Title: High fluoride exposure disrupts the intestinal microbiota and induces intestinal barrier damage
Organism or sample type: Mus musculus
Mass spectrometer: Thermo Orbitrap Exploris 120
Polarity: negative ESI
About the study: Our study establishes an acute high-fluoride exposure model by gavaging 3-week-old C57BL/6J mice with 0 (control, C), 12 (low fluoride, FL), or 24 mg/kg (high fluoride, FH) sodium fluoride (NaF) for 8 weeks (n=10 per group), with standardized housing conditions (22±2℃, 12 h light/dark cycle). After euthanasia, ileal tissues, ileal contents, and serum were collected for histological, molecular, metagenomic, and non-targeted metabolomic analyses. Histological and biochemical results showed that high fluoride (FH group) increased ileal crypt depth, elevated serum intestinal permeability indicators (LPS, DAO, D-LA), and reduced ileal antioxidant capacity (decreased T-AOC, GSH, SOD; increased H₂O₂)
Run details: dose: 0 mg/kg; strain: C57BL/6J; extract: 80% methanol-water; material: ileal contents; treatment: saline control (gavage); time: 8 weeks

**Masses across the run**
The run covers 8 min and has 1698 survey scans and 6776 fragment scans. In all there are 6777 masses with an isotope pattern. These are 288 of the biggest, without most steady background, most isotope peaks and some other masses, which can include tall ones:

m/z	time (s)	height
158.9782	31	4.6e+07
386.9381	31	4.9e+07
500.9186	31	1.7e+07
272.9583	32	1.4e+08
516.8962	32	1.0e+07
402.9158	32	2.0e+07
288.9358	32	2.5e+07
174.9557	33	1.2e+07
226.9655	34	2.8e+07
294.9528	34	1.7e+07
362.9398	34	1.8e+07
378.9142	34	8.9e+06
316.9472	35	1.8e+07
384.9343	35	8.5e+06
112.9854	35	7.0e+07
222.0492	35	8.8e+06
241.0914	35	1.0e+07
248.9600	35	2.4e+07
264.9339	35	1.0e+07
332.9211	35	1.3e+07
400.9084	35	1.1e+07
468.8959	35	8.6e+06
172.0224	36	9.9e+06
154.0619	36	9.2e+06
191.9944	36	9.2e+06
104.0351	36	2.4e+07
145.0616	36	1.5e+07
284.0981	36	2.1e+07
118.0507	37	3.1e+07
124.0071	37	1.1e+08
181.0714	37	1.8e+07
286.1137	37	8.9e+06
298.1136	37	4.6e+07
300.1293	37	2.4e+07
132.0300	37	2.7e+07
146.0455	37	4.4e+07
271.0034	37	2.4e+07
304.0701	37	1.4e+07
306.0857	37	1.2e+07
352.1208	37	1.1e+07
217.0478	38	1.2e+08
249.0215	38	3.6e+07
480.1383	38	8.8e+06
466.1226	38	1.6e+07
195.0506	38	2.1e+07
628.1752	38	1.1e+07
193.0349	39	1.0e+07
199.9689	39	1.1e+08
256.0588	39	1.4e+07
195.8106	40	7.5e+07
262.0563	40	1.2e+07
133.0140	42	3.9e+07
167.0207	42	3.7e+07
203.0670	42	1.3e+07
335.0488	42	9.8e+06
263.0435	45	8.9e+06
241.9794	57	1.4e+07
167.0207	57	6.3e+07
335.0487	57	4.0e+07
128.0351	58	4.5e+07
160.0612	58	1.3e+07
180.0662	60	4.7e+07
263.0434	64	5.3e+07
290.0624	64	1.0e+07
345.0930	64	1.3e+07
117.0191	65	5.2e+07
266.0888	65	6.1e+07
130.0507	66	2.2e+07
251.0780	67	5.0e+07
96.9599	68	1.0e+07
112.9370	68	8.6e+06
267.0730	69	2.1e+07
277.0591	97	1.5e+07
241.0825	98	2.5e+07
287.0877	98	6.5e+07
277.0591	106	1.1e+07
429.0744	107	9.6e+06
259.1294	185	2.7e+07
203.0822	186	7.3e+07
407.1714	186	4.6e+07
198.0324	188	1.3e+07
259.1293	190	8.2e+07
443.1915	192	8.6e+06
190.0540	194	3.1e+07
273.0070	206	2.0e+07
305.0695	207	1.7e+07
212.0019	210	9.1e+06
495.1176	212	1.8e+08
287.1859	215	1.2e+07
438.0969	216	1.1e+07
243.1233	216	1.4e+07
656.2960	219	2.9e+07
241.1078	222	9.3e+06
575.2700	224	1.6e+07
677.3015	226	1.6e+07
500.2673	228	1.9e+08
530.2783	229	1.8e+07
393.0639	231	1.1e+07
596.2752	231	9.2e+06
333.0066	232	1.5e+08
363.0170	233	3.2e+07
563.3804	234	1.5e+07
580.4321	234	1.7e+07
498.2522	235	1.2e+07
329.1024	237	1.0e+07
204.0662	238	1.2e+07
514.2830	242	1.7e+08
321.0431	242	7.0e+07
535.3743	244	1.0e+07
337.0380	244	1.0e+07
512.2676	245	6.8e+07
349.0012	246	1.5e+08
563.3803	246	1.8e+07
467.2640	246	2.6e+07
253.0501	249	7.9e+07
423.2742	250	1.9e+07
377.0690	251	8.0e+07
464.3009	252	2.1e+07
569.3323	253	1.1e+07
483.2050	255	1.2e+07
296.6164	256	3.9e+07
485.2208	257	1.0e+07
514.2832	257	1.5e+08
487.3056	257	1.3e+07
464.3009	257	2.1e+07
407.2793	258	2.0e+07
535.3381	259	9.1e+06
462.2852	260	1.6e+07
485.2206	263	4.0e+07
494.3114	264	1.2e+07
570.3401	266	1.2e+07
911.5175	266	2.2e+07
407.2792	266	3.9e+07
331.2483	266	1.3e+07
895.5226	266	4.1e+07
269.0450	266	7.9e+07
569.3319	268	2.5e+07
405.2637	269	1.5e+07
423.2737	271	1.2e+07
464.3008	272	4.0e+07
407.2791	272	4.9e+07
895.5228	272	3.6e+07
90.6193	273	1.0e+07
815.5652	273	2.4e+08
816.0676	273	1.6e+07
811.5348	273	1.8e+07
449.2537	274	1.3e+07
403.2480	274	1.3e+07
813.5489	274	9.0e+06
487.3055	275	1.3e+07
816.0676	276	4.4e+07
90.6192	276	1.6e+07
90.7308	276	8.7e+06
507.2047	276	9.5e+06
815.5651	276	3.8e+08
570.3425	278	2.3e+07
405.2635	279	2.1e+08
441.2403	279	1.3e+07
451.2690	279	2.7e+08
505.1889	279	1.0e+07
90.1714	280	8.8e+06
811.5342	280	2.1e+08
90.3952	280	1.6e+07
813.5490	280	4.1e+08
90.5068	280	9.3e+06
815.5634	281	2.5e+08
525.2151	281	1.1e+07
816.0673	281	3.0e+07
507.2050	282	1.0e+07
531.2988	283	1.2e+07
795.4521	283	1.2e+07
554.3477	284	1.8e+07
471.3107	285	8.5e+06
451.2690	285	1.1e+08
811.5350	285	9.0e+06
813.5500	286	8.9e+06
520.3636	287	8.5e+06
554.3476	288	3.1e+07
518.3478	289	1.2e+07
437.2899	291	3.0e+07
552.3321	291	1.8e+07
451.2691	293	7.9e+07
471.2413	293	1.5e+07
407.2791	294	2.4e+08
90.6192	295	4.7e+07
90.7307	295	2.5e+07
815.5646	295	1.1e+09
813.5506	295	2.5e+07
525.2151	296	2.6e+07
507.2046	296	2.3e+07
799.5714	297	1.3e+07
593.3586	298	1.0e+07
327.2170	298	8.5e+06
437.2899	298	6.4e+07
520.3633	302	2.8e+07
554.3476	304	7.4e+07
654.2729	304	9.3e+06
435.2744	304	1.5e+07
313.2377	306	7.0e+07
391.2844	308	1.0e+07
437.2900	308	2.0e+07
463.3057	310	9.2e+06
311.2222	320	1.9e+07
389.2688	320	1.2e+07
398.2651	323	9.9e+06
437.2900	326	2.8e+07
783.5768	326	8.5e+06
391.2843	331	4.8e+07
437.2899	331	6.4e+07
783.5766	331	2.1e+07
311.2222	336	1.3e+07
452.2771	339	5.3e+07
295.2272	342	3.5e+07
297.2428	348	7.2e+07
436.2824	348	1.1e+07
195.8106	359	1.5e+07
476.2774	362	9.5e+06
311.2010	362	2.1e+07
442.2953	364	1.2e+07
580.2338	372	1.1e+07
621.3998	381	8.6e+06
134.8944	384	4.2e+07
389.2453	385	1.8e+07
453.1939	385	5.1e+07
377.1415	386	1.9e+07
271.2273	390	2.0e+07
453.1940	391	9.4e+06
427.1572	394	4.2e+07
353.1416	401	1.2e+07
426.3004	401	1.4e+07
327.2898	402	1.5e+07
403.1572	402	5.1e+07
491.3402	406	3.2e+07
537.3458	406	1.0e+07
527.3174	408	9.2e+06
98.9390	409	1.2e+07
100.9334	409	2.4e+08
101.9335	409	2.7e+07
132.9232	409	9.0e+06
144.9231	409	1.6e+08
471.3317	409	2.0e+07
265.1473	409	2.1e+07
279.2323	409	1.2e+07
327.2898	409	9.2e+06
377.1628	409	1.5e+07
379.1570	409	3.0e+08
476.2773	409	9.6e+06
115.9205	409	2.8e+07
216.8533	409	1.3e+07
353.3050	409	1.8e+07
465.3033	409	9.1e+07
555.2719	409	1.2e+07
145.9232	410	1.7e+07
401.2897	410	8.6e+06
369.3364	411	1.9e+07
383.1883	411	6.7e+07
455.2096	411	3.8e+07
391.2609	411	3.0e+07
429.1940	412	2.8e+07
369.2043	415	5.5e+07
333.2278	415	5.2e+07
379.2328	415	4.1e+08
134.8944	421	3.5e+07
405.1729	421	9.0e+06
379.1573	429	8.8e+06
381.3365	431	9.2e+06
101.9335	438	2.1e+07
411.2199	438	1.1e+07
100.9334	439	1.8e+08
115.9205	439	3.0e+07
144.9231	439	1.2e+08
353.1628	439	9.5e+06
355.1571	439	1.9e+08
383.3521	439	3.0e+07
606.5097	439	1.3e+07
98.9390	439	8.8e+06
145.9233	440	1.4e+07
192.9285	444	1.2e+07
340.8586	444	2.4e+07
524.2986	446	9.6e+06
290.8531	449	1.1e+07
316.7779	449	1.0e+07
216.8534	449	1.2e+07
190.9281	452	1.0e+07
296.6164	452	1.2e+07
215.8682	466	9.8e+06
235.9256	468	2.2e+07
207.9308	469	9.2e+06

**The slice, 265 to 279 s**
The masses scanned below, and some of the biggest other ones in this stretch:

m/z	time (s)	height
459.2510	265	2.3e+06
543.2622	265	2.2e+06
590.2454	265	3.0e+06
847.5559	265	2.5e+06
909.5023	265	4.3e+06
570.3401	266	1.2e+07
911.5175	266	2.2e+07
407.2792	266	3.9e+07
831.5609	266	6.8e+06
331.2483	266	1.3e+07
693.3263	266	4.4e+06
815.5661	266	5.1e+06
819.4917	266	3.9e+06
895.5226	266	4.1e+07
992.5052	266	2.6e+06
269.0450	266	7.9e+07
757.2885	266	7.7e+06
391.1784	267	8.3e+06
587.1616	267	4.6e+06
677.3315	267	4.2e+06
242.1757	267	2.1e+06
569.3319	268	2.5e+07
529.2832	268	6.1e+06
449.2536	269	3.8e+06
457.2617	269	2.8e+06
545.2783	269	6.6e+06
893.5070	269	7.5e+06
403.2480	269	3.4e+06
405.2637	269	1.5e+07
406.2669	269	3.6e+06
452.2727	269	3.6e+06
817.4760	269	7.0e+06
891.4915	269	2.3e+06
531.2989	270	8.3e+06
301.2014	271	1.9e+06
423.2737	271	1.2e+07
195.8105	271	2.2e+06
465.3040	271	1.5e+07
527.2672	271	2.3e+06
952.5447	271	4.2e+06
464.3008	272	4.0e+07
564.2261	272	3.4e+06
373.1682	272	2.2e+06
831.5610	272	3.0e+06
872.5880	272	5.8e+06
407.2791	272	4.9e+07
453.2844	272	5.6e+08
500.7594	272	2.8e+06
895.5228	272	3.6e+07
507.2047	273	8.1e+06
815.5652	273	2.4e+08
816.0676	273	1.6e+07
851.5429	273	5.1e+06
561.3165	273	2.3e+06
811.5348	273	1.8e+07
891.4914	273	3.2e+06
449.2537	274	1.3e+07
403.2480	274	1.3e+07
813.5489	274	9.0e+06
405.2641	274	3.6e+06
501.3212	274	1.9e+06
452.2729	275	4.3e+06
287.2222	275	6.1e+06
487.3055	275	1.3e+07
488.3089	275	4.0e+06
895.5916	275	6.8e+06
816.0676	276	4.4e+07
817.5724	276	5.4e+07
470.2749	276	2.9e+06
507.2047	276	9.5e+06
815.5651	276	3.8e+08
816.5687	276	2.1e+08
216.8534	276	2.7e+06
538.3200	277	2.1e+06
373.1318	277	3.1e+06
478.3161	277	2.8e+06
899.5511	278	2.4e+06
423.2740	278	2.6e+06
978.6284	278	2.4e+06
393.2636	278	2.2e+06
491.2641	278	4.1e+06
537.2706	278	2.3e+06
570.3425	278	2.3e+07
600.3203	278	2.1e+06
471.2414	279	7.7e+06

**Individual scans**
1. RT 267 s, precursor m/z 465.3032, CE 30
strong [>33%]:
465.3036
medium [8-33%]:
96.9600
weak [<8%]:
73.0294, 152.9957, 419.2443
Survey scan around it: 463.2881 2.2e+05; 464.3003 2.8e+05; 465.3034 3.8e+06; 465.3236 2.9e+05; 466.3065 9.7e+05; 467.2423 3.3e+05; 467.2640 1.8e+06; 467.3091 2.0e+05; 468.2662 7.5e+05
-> Composition C26H42NO6-; not identified further. The selected precursor is its M+1 isotope peak.

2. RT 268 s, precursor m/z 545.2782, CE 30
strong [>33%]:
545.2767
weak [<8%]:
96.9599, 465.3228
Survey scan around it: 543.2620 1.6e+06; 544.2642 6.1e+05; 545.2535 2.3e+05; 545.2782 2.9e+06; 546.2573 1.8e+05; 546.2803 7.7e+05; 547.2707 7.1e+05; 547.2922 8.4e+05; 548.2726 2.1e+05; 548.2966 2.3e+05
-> C27H45O9S-; most likely C27H46O9S as [M-H]-. No structure assigned. Confidence 0.97. Class: Steroids and steroid derivatives.
Annotated peaks:
  96.9599 HO4S-
  545.2767 precursor
Chance of each structure for C27H46O9S [M-H]-:
  COC1OC(OC)C(O)(CCC2C(=COS(=O)(=O)O)CCC3C2(C)CCC2C(C)(C)CCCC23C)C1O 16%
  not listed 84%

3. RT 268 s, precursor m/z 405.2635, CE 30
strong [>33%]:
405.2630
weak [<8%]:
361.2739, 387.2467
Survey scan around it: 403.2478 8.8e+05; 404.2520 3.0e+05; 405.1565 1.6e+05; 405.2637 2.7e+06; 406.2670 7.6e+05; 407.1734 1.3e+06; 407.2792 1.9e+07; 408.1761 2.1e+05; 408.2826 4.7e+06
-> Ion formula probably C24H37O5-. This scan alone may not settle the call.

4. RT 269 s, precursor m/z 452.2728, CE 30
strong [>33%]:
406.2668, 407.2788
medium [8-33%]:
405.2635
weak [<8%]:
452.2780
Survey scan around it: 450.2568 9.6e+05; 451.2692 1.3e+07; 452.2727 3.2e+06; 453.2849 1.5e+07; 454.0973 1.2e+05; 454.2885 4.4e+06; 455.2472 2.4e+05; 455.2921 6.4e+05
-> Composition C25H39O7-; not identified further. The selected precursor is its M+1 isotope peak.

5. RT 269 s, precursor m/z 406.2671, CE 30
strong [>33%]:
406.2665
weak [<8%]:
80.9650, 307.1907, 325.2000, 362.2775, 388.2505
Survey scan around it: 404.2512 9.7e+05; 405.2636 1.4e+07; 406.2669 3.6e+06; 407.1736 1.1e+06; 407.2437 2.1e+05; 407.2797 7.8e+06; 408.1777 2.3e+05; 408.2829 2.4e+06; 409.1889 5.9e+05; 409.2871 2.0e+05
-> Composition C24H37O5-; not identified further. The selected precursor is its M+1 isotope peak.

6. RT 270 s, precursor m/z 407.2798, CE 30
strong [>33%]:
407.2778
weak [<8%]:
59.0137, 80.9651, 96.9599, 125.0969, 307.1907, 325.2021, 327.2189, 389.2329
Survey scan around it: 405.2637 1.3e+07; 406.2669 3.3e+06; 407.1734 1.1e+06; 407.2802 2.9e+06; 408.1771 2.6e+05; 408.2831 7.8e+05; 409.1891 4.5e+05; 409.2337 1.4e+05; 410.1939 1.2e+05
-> Ion formula probably C24H39O5-. May be an in-source fragment. Confidence 0.78.
Annotated peaks:
  59.0137 C2H3O2-
  125.0969 C8H13O-
  307.1907 C18H27O4-
  325.2021 C18H29O5-
  407.2778 precursor

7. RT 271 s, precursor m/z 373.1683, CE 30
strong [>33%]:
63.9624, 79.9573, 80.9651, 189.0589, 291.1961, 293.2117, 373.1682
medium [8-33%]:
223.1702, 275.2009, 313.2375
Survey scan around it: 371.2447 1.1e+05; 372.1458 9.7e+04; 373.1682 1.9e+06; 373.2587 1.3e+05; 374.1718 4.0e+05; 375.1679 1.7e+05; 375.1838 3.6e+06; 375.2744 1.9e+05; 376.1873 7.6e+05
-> C18H29O6S-; most likely C18H30O6S as [M-H]-. No structure assigned. This scan alone may not settle the call. Confidence 0.93.
Annotated peaks:
  80.9651 HO3S-
  189.0589 C8H13O3S-
  223.1702 C14H23O2-
  275.2009 C18H27O2-
  291.1961 C18H27O3-
  293.2117 C18H29O3-
  373.1682 precursor

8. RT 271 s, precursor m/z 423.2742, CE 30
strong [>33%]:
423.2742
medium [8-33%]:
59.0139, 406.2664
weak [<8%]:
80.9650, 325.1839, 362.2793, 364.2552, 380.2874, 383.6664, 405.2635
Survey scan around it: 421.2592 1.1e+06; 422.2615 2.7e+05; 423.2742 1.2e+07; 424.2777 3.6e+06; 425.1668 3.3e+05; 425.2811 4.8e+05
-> Ion formula probably C24H39O6-. Another ion of the same compound would help confirm this.

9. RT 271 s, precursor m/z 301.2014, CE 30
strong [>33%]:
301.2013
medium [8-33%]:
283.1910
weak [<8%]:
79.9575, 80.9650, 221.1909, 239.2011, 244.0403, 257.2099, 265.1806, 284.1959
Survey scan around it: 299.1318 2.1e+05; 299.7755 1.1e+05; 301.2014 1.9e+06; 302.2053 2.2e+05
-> C16H29O5-; most likely C16H30O5 as [M-H]-. No structure assigned. Confidence 0.99. Class: Fatty Acyls.
Annotated peaks:
  221.1909 C15H25O-
  239.2011 C15H27O2-
  265.1806 C16H25O3-
  283.1910 C16H27O4-
  301.2013 precursor
Chance of each structure for C16H30O5 [M-H]-:
  5-hydroxyhexadecanedioic acid, O=C(O)CCCCCCCCCCC(O)CCCC(=O)O 10%
  4-hydroxyhexadecanedioic acid, O=C(O)CCCCCCCCCCCC(O)CCC(=O)O 4%
  xi-8-Hydroxyhexadecanedioic acid, O=C(O)CCCCCCCC(O)CCCCCCC(=O)O 4%
  O=C(O)CCCCCCCCCC(O)CCCCC(=O)O (in silico) 4%
  xi-7-Hydroxyhexadecanedioic acid, O=C(O)CCCCCCCCC(O)CCCCCC(=O)O 3%
  not listed 75%

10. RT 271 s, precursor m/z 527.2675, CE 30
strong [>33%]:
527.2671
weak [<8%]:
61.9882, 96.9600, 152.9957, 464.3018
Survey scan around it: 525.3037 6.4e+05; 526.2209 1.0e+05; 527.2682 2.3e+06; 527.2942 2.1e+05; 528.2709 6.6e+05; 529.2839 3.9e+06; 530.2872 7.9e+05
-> Ion formula probably C27H43O8S-. Another ion of the same compound would help confirm this.

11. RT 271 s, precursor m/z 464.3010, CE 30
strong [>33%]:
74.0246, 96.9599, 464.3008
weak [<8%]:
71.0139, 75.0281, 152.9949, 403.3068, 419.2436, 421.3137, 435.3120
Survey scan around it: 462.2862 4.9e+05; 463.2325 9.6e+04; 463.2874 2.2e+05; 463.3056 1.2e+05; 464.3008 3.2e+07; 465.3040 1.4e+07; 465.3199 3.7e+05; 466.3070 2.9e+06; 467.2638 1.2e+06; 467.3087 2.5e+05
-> [M-H]- of C26H43NO6; probably glycocholic acid, CC(CCC(=O)NCC(=O)O)C1CCC2C3C(O)CC4CC(O)CCC4(C)C3CC(O)C12C or a near isomer. Confidence 0.84. Class: Steroids and steroid derivatives.
Annotated peaks:
  71.0139 C3H3O2-
  74.0246 C2H4NO2-
  419.2436 C24H35O6-
  464.3008 precursor
Chance of each structure for C26H43NO6 [M-H]-:
  glycocholic acid, CC(CCC(=O)NCC(=O)O)C1CCC2C3C(O)CC4CC(O)CCC4(C)C3CC(O)C12C 22%
  CC(CCC(=O)NCC(=O)O)C1CCC2C3CC(O)C4CC(O)CCC4(C)C3CC(O)C12C 13%
  glycohyocholic acid, CC(CCC(=O)NCC(=O)O)C1CCC2C3C(O)C(O)C4CC(O)CCC4(C)C3CCC12C 11%
  CC(CCC(=O)NCC(=O)O)C1CCC2C3(O)CCC4CC(O)CCC4(C)C3CC(O)C12C 10%
  not listed 44%

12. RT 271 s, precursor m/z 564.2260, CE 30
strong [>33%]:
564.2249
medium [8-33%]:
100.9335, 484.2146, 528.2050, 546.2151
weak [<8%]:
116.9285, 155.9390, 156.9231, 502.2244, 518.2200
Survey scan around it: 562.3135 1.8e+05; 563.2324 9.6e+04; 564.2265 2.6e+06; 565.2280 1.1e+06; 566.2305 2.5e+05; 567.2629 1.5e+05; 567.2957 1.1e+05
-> Neutral losses: H2O to 546.2151, 2 H2O to 528.2050, CH2O2 to 518.2200. No formula scored well. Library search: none.

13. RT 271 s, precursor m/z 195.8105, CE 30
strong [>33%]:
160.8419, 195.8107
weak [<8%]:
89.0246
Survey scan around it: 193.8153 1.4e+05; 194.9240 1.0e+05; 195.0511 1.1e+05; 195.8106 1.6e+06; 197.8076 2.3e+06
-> Likely inorganic or metal-containing ion. Confidence 0.80.

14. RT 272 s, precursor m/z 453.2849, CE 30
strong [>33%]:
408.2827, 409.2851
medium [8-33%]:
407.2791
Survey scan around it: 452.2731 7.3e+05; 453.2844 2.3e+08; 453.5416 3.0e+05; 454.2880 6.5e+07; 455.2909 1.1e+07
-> Elutes with scan 6, and the two masses fit one molecule, C24H40O5, as [M-H]- there and [M+HCOO]- here. That would make the ion C25H41O7-.

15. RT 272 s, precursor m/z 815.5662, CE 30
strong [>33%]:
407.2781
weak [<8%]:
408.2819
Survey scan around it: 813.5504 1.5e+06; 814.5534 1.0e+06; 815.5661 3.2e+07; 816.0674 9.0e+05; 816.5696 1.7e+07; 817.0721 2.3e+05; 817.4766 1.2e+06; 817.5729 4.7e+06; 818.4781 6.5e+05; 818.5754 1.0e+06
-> Comes out with scan 6, and together they fit one molecule, C24H40O5, as [M-H]- there and [2M-H]- here. So this ion is probably C48H79O10-.

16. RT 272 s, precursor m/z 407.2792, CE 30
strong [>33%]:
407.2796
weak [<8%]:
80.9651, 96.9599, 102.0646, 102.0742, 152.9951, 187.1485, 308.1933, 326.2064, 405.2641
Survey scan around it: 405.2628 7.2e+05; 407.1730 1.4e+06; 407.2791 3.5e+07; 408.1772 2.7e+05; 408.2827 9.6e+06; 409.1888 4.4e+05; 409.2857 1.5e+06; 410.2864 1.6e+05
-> Composition C24H39O5-; not identified further. This scan alone may not settle the call.

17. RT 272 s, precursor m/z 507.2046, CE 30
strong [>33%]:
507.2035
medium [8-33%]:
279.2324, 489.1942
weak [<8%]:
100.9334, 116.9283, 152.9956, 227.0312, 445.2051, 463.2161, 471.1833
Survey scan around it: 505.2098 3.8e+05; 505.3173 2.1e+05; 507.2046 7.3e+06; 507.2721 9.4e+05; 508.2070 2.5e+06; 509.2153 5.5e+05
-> Neutral losses: H2O to 489.1942, 2 H2O to 471.1833. No formula scored well. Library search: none.

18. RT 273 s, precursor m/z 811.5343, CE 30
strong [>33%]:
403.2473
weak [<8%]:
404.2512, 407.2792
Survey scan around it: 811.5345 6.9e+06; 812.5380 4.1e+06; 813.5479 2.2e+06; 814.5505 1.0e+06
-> Composition C48H75O10-; not identified further. This scan alone may not settle the call. Confidence 0.96.
Annotated peaks:
  403.2473 C24H35O5-
Chance of each structure for C24H38O5 [2M-H]-:
  3-Dehydrocholic acid, CC(CCC(=O)O)C1CCC2C3C(O)CC4CC(=O)CCC4(C)C3CC(O)C12C 21%
  3alpha,6beta,7beta-Trihydroxy-5beta-chol-22-en-24-oic Acid, CC(C=CC(=O)O)C1CCC2C3C(O)C(O)C4CC(O)CCC4(C)C3CCC12C 6%
  not listed 73%

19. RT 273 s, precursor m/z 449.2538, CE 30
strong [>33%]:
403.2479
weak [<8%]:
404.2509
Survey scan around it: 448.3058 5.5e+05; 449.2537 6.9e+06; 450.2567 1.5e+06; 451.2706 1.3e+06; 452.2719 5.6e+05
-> Composition C25H37O7-; not identified further. Confidence 0.98. Class: Steroids and steroid derivatives.
Annotated peaks:
  403.2479 C24H35O5-

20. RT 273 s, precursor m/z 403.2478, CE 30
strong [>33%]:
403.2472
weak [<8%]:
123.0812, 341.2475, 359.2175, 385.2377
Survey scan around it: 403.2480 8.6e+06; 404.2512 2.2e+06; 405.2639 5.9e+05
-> Elutes with scan 18, which has this ion among its fragments, so it may be a piece formed before the scan. From this scan alone: C24H35O5-; most likely C24H36O5 as [M-H]-. No structure assigned. Confidence 0.99.
Annotated peaks:
  123.0812 C8H11O-
  341.2475 C23H33O2-
  385.2377 C24H33O4-
  403.2472 precursor
Chance of each structure for C24H36O5 [M-H]-:
  7alpha,12alpha-dihydroxy-3-oxochol-4-en-24-oate, CC(CCC(=O)O)C1CCC2C3C(O)CC4=CC(=O)CCC4(C)C3CC(O)C12C 10%
  C=C1C(=CC=C2CCCC3(C)C2CCC3C(C)CC(O)C(=O)O)CC(O)CC1O 10%
  3alpha,11-Dihydroxy-12-oxo-5beta-chol-9(11)-en-24-oic Acid, CC(CCC(=O)O)C1CCC2C3CCC4CC(O)CCC4(C)C3=C(O)C(=O)C12C 8%
  CC(CCC(=O)O)C1CC(=O)C2=C3CCC4CC(O)CCC4(C)C3CC(O)C21C 7%
  3alpha-Hydroxy-1,7-dioxo-5beta-cholan-24-oic Acid, CC(CCC(=O)O)C1CCC2C3C(=O)CC4CC(O)CC(=O)C4(C)C3CCC12C 5%
  not listed 60%

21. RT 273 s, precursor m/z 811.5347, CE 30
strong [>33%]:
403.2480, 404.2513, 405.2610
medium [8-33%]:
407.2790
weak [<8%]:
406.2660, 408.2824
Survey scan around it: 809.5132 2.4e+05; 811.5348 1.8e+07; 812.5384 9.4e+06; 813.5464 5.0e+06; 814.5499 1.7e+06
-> Ion formula probably C48H75O10-. Confidence 0.89. Class: Steroids and steroid derivatives.
Annotated peaks:
  403.2480 C24H35O5-
  404.2513 C31H32-•
  407.2790 C24H39O5-

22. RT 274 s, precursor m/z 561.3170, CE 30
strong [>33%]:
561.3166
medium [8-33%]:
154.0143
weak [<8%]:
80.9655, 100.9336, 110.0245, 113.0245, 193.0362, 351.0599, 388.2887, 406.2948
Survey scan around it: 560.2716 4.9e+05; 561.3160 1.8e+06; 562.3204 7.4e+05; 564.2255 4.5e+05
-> Composition C30H45N2O8-; not identified further. Confidence 0.95.
Annotated peaks:
  110.0245 C5H4NO2-
  113.0245 C5H5O3-
  154.0143 C6H4NO4-
  406.2948 C24H40NO4-
  561.3166 precursor

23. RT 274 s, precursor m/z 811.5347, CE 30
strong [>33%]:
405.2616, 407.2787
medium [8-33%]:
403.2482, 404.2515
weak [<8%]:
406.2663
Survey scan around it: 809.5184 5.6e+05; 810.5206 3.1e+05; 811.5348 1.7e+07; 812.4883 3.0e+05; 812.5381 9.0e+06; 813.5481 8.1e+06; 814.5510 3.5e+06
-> Ion formula probably C48H75O10-.

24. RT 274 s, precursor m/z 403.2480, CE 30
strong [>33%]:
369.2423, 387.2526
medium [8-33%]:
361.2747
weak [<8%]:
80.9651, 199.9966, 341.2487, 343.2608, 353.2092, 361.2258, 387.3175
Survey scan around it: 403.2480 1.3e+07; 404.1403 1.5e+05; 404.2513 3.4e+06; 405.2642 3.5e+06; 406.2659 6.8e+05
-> Appears at about the same time as scan 18, which has this ion among its fragments, so it may be a piece formed before the scan. Going by this scan only: Composition C24H35O5-; not identified further. Another ion of the same compound would help confirm this.

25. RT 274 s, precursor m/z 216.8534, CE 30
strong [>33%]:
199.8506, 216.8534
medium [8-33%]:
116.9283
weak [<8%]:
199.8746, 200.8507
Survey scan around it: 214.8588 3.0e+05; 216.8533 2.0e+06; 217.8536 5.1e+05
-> Likely inorganic or metal-containing ion. Confidence 0.80.

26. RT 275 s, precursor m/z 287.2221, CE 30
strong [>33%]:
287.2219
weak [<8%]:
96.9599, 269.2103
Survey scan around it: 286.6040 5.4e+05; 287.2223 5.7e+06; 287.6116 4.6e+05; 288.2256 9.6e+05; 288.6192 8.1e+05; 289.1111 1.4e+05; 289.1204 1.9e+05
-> Ion formula probably C16H31O4-.

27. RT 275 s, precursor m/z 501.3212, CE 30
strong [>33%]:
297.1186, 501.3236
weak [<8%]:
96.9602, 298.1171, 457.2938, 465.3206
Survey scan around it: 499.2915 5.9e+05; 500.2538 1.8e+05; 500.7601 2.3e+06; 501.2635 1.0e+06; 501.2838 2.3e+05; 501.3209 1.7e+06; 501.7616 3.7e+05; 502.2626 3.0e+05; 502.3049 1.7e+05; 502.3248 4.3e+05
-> Ion formula probably C30H45O6-. This scan alone may not settle the call. The spectrum may be mixed.

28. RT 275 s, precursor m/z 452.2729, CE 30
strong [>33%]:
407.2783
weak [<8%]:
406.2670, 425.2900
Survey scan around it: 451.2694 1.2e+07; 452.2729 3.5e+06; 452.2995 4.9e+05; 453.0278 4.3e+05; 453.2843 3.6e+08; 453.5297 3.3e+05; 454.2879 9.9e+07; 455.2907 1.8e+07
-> Composition C25H39O7-; not identified further. Confidence 0.98. Class: Steroids and steroid derivatives. The selected precursor is its M+1 isotope peak.

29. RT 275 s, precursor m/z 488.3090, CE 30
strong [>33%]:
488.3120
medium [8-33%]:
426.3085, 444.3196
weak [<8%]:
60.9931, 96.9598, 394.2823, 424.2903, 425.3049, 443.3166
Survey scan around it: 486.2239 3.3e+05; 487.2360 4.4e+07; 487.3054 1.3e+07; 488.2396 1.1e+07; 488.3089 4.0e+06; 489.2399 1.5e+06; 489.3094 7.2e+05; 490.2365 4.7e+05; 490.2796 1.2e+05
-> Ion formula probably C29H43O6-. The selected precursor is its M+1 isotope peak. The spectrum may be mixed.

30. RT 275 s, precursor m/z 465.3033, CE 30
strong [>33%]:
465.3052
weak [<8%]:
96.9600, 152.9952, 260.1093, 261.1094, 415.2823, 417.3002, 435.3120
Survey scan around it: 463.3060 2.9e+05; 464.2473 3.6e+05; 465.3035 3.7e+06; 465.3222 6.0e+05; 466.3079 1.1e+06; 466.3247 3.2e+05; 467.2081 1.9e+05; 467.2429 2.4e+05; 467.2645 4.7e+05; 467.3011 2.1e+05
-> Composition C26H42NO6-; not identified further. The selected precursor is its M+1 isotope peak.

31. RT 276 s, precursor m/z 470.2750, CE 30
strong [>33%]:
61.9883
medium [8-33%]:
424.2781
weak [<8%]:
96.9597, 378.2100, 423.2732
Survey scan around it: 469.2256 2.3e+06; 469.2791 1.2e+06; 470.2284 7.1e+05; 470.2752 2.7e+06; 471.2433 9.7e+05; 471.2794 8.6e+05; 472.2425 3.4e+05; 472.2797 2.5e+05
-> Ion formula probably C24H40NO8-. This scan alone may not settle the call. Confidence 0.79.

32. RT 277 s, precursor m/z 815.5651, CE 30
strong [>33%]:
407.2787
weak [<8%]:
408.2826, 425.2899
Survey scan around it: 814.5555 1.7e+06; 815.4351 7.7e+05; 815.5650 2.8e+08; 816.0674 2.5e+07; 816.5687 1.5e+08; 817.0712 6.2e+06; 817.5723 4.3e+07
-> Composition C48H79O10-; not identified further. This scan alone may not settle the call. Confidence 0.96.
Annotated peaks:
  407.2787 C24H39O5-

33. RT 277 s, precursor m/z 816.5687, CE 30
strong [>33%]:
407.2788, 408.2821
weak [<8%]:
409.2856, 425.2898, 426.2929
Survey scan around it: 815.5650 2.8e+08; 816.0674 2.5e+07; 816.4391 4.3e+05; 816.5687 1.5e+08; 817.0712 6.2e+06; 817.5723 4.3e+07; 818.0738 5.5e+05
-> Composition C48H79O10-; not identified further. The selected precursor is its M+1 isotope peak. Confidence 0.96.

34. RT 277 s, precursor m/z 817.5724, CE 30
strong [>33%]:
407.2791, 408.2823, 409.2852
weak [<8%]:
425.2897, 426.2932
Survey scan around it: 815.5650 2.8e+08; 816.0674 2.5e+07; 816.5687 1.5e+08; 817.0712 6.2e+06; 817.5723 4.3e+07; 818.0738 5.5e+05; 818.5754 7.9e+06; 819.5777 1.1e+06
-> Composition C48H79O10-; not identified further. The selected precursor is its M+2 isotope peak. Confidence 0.95.

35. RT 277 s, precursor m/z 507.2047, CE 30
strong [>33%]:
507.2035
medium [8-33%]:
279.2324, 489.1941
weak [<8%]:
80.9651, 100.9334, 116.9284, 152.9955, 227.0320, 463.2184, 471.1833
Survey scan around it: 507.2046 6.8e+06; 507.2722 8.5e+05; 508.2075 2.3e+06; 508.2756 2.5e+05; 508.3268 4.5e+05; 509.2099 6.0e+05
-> Neutral losses: H2O to 489.1941, 2 H2O to 471.1833. No formula scored well. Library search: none.

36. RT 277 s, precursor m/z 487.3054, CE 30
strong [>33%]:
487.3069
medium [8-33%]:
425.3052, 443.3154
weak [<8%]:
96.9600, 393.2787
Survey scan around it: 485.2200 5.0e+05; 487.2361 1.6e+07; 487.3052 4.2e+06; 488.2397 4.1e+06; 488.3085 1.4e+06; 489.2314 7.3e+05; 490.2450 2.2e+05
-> Ion formula probably C29H43O6-. Confidence 0.81. The spectrum may be mixed.
Annotated peaks:
  393.2787 C27H37O2-
  425.3052 C28H41O3-
  443.3154 C28H43O4-
  487.3069 precursor
Chance of each structure for C29H44O6 [M-H]-:
  C=C(CCC(C)C1CCC2C3C(O)CC4C(C)C(O)CCC4(C)C3C(=O)C(=O)C12C)C(C)C(=O)O 13%
  CC(=O)C1CCC2(C(=O)O)CCC3(C)C(CC(O)C4C5(C)CCC(=O)C(C)(C)C5CC(O)C43C)C12 4%
  not listed 83%

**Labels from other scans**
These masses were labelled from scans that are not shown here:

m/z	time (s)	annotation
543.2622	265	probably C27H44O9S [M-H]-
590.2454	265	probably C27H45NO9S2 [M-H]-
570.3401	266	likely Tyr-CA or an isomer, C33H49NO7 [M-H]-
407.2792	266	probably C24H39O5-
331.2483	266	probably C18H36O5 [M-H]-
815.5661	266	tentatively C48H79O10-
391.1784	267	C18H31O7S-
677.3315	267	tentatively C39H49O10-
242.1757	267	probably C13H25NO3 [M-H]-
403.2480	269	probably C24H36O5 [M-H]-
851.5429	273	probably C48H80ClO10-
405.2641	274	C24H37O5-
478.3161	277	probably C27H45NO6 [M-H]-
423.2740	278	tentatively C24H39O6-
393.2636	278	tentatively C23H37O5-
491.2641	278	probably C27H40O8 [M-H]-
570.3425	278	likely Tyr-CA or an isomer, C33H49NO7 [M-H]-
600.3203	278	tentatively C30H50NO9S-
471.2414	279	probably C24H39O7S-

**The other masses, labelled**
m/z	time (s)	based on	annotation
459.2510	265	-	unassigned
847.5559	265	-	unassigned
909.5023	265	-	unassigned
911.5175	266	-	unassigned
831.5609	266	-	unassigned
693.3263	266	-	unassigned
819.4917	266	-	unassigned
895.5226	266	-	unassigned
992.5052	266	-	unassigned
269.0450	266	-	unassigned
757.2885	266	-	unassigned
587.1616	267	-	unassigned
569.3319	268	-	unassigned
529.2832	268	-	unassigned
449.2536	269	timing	probably [M+HCOO]- of the molecule that gives 403.2480 (C24H36O5)
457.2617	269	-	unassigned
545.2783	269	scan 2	probably C27H46O9S [M-H]-
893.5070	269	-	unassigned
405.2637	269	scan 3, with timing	C24H37O5-, probably an in-source fragment of the molecule that gives 423.2737 (tentatively C24H39O6-)
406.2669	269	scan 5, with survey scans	probably an isotope peak of 405.2637
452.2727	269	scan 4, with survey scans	probably an isotope peak of 451.2692
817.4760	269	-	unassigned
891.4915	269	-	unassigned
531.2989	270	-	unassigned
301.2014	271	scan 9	probably C16H30O5 [M-H]-
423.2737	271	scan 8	tentatively C24H39O6-
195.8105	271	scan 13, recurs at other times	probably an inorganic or metal-containing ion (perhaps background, or a peak's tail)
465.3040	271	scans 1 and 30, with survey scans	probably an isotope peak of 464.3008
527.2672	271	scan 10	tentatively C27H43O8S-
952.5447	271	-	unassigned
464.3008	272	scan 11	likely glycocholic acid or an isomer, C26H43NO6 [M-H]-
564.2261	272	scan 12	unassigned
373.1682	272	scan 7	probably C18H30O6S [M-H]-
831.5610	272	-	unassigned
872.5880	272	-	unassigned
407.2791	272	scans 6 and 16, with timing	probably [M-H]- of the molecule that gives 453.2844 (C24H40O5)
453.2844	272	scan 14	probably C25H41O7- (the spectrum may be mixed), which with 407.2791 and 815.5652 fits [M+HCOO]- of C24H40O5
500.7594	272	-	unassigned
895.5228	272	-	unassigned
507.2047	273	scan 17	unassigned
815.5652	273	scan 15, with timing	probably [2M-H]- of the molecule that gives 453.2844 (C24H40O5)
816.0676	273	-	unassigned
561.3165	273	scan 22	C30H45N2O8-
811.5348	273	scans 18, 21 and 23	probably C48H75O10-
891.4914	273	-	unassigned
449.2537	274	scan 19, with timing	probably [M+HCOO]- of the molecule that gives 403.2480 (C24H36O5)
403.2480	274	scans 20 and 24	probably C24H36O5 [M-H]-
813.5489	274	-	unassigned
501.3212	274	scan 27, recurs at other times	tentatively C30H45O6- (the spectrum may be mixed) (perhaps background, or a peak's tail)
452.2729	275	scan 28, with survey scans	probably an isotope peak of 451.2695
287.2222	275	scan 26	tentatively C16H31O4-
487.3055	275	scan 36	tentatively C29H43O6- (the spectrum may be mixed)
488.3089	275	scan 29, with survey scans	probably an isotope peak of 487.3055
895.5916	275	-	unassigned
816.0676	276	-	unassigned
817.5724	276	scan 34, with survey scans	probably an isotope peak of 815.5651
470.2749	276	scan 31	tentatively C24H40NO8-
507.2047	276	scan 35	unassigned
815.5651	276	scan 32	probably C48H79O10-
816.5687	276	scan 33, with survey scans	probably an isotope peak of 815.5651
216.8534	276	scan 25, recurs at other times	probably an inorganic or metal-containing ion (perhaps background, or a peak's tail)
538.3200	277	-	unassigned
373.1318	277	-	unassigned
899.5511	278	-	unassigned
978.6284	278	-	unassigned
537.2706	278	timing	probably [M+HCOO]- of the molecule that gives 491.2641 (C27H40O8)

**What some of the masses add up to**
- At 269 s, 2 masses probably come from one molecule, C24H36O5: 403.2480 [M-H]- and 449.2536 [M+HCOO]-.
- At 272 s, 3 masses probably come from one molecule, C24H40O5: 453.2844 [M+HCOO]-, 407.2791 [M-H]- and 815.5652 [2M-H]-.
- At 274 s, 2 masses probably come from one molecule, C24H36O5: 403.2480 [M-H]- and 449.2537 [M+HCOO]-.
- At 278 s, 2 masses probably come from one molecule, C27H40O8: 491.2641 [M-H]- and 537.2706 [M+HCOO]-.